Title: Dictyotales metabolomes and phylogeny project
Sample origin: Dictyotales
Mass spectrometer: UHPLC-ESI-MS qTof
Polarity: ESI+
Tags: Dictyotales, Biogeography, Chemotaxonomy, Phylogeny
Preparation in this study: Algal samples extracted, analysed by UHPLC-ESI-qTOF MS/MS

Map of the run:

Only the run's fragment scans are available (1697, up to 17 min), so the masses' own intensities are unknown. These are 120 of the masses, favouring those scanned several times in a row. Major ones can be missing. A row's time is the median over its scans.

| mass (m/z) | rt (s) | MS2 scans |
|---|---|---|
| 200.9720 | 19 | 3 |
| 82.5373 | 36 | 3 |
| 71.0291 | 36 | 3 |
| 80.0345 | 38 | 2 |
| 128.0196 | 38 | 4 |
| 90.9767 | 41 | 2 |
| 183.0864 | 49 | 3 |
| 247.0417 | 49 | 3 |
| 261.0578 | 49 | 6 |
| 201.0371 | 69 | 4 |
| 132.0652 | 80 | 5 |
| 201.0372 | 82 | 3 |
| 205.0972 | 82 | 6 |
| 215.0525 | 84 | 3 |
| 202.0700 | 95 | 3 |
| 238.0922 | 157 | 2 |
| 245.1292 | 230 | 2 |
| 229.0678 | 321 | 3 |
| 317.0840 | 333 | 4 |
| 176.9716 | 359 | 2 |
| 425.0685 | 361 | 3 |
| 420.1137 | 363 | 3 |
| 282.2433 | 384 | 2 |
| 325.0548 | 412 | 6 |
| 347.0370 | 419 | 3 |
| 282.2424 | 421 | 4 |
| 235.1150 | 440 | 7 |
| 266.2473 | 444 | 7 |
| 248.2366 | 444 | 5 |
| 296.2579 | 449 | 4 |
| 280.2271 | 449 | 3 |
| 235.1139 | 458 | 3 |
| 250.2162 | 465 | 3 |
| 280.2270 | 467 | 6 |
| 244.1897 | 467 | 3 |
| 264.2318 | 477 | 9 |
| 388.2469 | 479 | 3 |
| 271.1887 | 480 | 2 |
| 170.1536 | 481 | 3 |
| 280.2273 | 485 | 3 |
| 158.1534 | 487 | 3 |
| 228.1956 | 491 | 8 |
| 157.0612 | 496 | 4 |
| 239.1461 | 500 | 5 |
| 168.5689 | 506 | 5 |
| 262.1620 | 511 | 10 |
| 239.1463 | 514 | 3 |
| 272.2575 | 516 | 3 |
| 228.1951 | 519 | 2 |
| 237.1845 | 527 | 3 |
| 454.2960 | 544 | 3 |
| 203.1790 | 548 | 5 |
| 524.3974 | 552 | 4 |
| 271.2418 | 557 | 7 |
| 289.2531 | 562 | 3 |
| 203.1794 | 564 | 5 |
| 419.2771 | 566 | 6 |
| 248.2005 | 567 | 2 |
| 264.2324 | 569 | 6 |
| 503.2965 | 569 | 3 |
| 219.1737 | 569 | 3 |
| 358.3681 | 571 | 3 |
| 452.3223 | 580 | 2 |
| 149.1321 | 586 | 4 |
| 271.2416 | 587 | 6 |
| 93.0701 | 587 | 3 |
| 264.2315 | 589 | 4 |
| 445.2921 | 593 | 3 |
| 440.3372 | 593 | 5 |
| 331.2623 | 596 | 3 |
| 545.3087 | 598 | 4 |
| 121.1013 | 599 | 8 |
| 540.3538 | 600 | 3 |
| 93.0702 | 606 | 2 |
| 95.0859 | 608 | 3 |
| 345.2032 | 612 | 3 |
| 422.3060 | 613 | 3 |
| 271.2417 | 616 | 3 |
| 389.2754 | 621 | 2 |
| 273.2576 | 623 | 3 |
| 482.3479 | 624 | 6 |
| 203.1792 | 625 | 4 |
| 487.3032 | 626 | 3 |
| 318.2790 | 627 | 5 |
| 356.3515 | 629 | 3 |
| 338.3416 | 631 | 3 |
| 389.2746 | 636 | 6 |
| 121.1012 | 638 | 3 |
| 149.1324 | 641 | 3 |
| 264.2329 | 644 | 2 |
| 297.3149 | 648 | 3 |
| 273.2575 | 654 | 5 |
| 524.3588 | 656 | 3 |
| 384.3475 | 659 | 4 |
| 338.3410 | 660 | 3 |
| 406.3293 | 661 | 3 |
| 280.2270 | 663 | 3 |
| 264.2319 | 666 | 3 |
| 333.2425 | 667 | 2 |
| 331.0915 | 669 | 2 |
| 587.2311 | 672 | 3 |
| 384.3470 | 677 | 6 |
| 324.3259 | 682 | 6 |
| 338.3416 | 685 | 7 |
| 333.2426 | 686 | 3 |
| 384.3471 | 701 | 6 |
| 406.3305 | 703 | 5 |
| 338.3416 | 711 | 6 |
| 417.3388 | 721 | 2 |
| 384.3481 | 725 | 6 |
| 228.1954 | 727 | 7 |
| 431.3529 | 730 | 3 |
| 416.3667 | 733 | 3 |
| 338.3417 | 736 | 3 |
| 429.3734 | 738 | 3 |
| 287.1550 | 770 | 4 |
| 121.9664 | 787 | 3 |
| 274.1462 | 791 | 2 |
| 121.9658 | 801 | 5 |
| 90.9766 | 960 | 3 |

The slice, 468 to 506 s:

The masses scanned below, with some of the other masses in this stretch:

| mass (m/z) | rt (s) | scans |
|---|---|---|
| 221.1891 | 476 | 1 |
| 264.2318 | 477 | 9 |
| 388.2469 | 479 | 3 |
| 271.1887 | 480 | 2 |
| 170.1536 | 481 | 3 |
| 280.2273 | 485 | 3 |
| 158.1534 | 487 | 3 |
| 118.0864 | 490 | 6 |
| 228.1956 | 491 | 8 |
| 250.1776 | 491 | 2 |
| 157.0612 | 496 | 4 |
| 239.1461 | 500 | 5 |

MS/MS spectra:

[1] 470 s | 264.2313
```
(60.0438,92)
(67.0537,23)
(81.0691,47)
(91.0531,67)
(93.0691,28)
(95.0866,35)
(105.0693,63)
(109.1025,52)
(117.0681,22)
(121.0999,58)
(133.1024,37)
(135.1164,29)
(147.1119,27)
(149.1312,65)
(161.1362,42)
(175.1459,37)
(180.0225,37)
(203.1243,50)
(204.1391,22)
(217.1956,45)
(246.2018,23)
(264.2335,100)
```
Ion formula probably C17H30NO+.

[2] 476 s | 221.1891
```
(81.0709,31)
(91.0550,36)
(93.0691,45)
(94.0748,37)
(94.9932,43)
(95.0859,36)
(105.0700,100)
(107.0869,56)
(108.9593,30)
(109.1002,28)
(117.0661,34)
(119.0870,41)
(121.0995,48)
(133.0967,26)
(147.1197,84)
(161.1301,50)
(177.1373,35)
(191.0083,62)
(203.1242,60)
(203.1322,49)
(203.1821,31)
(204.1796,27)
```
Composition C15H25O+; not identified further. Some main peaks are unassigned, so the spectrum may be mixed.

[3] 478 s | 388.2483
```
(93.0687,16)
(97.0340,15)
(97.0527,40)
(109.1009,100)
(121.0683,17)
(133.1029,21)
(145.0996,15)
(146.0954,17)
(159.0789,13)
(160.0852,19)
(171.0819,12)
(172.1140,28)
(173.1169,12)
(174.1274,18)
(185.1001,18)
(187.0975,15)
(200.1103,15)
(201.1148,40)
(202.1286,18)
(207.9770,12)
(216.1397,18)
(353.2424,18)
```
Composition C23H34NO4+; not identified further.

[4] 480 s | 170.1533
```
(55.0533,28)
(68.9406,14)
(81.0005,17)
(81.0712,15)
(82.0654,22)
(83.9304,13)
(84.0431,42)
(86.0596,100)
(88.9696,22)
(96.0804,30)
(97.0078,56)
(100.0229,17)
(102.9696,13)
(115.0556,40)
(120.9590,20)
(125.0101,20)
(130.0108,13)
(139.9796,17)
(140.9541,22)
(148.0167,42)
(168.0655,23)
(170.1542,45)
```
Composition C10H20NO+; not identified further. Some main peaks are unassigned, so the spectrum may be mixed.

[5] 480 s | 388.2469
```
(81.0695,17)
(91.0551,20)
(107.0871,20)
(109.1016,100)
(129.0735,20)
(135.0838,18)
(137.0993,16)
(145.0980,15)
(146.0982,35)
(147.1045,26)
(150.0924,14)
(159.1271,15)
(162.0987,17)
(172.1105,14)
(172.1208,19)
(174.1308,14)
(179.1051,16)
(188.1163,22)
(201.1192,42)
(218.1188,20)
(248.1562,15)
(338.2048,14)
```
Ion formula probably C23H34NO4+. Some main peaks are unassigned, so the spectrum may be mixed.

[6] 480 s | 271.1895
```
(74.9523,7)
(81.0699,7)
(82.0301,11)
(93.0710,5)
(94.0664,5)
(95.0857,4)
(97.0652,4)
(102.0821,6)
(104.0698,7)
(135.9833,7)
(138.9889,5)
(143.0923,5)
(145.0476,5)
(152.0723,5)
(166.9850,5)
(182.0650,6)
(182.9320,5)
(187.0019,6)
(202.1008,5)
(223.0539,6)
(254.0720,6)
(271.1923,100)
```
Ion formula probably C15H27O4+. This spectrum alone may not be enough to confirm it.

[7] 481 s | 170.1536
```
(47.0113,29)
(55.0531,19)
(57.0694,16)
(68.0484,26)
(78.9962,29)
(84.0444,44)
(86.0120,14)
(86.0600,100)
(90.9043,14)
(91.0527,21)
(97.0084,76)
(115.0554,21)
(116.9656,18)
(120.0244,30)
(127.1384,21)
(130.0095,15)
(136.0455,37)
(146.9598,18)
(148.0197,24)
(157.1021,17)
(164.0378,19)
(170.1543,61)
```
Composition C10H20NO+; not identified further. Some main peaks are unassigned, so the spectrum may be mixed.

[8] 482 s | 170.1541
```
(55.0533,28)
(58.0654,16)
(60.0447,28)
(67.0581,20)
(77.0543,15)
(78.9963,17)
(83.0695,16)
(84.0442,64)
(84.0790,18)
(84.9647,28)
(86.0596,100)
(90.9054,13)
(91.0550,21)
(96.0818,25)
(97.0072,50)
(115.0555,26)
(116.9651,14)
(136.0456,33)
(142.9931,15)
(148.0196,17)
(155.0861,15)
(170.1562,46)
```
Ion C10H20NO+, likely [M+H]+ of C10H19NO; structure open. Some main peaks are unassigned, so the spectrum may be mixed.

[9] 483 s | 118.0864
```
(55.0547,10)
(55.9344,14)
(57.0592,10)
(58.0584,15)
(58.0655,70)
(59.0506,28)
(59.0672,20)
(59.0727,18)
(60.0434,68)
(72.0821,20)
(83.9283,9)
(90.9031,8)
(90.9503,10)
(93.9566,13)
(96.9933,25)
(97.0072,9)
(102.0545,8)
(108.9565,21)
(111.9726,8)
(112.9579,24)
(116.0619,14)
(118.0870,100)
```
Composition C5H12NO2+; not identified further.

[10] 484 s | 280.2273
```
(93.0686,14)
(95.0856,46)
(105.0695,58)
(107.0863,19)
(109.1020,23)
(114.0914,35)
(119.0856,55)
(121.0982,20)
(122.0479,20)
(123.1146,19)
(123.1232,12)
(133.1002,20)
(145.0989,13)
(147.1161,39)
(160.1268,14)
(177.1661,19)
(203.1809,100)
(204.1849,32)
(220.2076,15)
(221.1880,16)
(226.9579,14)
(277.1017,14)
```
Ion formula probably C17H30NO2+. A better scan would help confirm this.

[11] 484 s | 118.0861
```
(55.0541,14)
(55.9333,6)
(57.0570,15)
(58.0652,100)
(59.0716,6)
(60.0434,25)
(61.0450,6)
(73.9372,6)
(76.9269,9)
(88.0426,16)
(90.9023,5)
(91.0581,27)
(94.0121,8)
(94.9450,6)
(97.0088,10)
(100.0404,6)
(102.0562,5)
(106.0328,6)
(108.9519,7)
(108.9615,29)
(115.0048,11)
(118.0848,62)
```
Losses from the precursor: C2H4O2 to 58.0652. Small ions: 58.0652 C3H8N+, 55.0541 C4H7+.

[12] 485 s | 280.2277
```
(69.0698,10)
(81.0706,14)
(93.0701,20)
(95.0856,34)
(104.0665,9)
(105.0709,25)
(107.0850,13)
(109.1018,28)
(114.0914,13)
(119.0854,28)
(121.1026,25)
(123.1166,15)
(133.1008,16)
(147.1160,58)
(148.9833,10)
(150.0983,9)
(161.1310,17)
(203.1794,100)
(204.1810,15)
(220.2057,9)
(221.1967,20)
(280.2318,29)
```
Ion C17H30NO2+, likely [M+H]+ of C17H29NO2; structure open.
Fragment ions: 69.0698 C5H9+; 81.0706 C6H9+; 93.0701 C7H9+; 95.0856 C7H11+; 105.0709 C8H9+; 107.0850 C8H11+; 109.1018 C8H13+; 114.0914 C6H12NO+; 119.0854 C9H11+; 123.1166 C9H15+; 133.1008 C10H13+; 147.1160 C11H15+; 203.1794 C15H23+ loss of C2H7NO2; 220.2057 C15H26N+ loss of C2H4O2

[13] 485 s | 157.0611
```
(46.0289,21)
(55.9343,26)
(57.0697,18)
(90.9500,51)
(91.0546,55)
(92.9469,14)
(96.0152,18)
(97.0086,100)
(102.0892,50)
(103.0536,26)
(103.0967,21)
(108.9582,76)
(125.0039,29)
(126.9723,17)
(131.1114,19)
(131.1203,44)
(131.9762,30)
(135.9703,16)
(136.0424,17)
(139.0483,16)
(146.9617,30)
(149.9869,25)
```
Small ions: 103.0536 C8H7+, 91.0546 C7H7+, 57.0697 C4H9+. Possible markers: 91.0546 (benzyl or tropylium).

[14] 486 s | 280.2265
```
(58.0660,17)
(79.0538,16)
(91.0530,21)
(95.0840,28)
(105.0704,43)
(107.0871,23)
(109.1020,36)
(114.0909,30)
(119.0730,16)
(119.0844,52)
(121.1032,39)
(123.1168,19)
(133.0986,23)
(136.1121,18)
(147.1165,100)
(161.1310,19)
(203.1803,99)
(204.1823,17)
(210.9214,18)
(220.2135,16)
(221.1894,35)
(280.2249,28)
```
Ion C17H30NO2+, likely [M+H]+ of C17H29NO2; structure open.
Fragment ions: 58.0660 C3H8N+; 79.0538 C6H7+; 105.0704 C8H9+; 109.1020 C8H13+; 114.0909 C6H12NO+; 119.0730 C8H9N+•; 123.1168 C9H15+; 136.1121 C9H14N+; 147.1165 C11H15+; 203.1803 C15H23+ loss of C2H7NO2; 221.1894 C15H25O+ loss of C2H5NO; 280.2249 C17H30NO2+ precursor

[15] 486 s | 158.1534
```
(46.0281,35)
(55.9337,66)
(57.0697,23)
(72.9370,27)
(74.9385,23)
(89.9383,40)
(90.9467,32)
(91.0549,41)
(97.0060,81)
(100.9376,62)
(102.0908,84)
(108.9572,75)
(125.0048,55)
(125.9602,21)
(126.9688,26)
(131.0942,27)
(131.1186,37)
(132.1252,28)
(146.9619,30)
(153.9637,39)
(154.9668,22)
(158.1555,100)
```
Losses from the precursor: C4H8 to 102.0908. Small ions: 57.0697 C4H9+.

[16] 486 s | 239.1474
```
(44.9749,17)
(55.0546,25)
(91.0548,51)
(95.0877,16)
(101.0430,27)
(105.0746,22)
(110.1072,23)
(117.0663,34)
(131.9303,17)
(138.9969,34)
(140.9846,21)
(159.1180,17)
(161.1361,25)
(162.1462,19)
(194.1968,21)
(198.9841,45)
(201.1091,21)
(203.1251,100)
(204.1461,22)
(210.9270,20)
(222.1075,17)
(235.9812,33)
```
Small ions: 91.0548 C7H7+, 55.0546 C4H7+. Possible markers: 91.0548 (benzyl or tropylium).

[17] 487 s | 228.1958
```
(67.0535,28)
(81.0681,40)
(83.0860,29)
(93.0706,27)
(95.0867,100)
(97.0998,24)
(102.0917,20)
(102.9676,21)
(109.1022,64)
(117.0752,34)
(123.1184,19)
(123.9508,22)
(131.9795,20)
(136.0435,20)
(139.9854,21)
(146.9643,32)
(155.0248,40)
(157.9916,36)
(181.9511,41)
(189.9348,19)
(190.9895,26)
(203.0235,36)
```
Ion formula probably C13H26NO2+. Some main peaks are unassigned, so the spectrum may be mixed.

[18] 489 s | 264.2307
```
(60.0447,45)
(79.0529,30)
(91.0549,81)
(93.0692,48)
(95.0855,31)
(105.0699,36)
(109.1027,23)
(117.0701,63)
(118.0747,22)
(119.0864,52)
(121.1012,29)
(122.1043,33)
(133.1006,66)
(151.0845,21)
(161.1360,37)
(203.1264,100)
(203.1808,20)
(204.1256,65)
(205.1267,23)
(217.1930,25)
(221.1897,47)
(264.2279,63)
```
Small ions: 133.1006 C10H13+, 121.1012 C9H13+, 105.0699 C8H9+, 95.0855 C7H11+, 93.0692 C7H9+, 60.0447 C2H6NO+.

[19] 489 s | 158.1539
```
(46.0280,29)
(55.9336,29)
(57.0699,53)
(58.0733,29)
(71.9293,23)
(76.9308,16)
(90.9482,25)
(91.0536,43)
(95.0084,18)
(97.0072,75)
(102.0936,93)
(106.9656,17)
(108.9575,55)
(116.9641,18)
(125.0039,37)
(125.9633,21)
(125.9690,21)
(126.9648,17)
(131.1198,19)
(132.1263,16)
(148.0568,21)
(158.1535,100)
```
Ion formula probably C9H20NO+. Some main peaks are unassigned, so the spectrum may be mixed.

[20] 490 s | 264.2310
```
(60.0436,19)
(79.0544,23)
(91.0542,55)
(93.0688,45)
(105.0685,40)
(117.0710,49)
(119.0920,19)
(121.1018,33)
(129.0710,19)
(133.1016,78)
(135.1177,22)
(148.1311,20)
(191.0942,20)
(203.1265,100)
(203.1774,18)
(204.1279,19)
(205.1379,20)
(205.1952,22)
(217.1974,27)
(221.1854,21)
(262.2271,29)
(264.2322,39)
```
Ion formula probably C17H30NO+.

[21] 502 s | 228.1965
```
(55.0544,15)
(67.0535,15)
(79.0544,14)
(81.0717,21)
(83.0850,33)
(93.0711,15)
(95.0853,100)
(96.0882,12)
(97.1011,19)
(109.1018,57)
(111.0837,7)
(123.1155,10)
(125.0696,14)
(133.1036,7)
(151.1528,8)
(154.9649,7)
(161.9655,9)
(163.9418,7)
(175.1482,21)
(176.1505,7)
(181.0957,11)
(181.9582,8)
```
Composition C13H26NO2+; not identified further.
Fragment ions: 55.0544 C4H7+; 67.0535 C5H7+; 79.0544 C6H7+; 83.0850 C6H11+; 95.0853 C7H11+; 97.1011 C7H13+; 109.1018 C8H13+; 175.1482 C13H19+ loss of 2 H2O + NH3

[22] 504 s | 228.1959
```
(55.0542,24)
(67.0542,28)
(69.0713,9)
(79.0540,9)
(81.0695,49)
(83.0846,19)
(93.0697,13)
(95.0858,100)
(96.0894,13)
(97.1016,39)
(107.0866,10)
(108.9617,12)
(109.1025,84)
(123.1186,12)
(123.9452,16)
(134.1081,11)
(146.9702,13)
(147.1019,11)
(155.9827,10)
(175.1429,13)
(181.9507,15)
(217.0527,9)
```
Composition C13H26NO2+; not identified further.
Fragment ions: 55.0542 C4H7+; 67.0542 C5H7+; 79.0540 C6H7+; 81.0695 C6H9+; 83.0846 C6H11+; 93.0697 C7H9+; 95.0858 C7H11+; 97.1016 C7H13+; 134.1081 C10H14+•

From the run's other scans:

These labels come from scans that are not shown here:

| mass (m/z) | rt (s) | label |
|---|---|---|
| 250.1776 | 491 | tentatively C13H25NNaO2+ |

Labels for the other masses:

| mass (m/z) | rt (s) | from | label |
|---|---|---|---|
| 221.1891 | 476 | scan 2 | probably C15H25O+ (the spectrum may be mixed) |
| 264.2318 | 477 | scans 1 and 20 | tentatively C17H30NO+ |
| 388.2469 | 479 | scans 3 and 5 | probably C23H34NO4+ |
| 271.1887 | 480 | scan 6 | tentatively C15H27O4+ |
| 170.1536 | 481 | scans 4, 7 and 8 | probably C10H19NO [M+H]+ (the spectrum may be mixed) |
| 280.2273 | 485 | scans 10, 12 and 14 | probably C17H29NO2 [M+H]+ |
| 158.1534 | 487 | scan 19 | tentatively C9H20NO+ (the spectrum may be mixed) |
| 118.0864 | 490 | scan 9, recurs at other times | probably C5H12NO2+ (perhaps background, or a peak's tail) |
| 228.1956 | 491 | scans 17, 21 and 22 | tentatively C13H26NO2+ (the spectrum may be mixed) |
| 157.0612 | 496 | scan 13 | unassigned |
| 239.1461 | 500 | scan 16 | unassigned |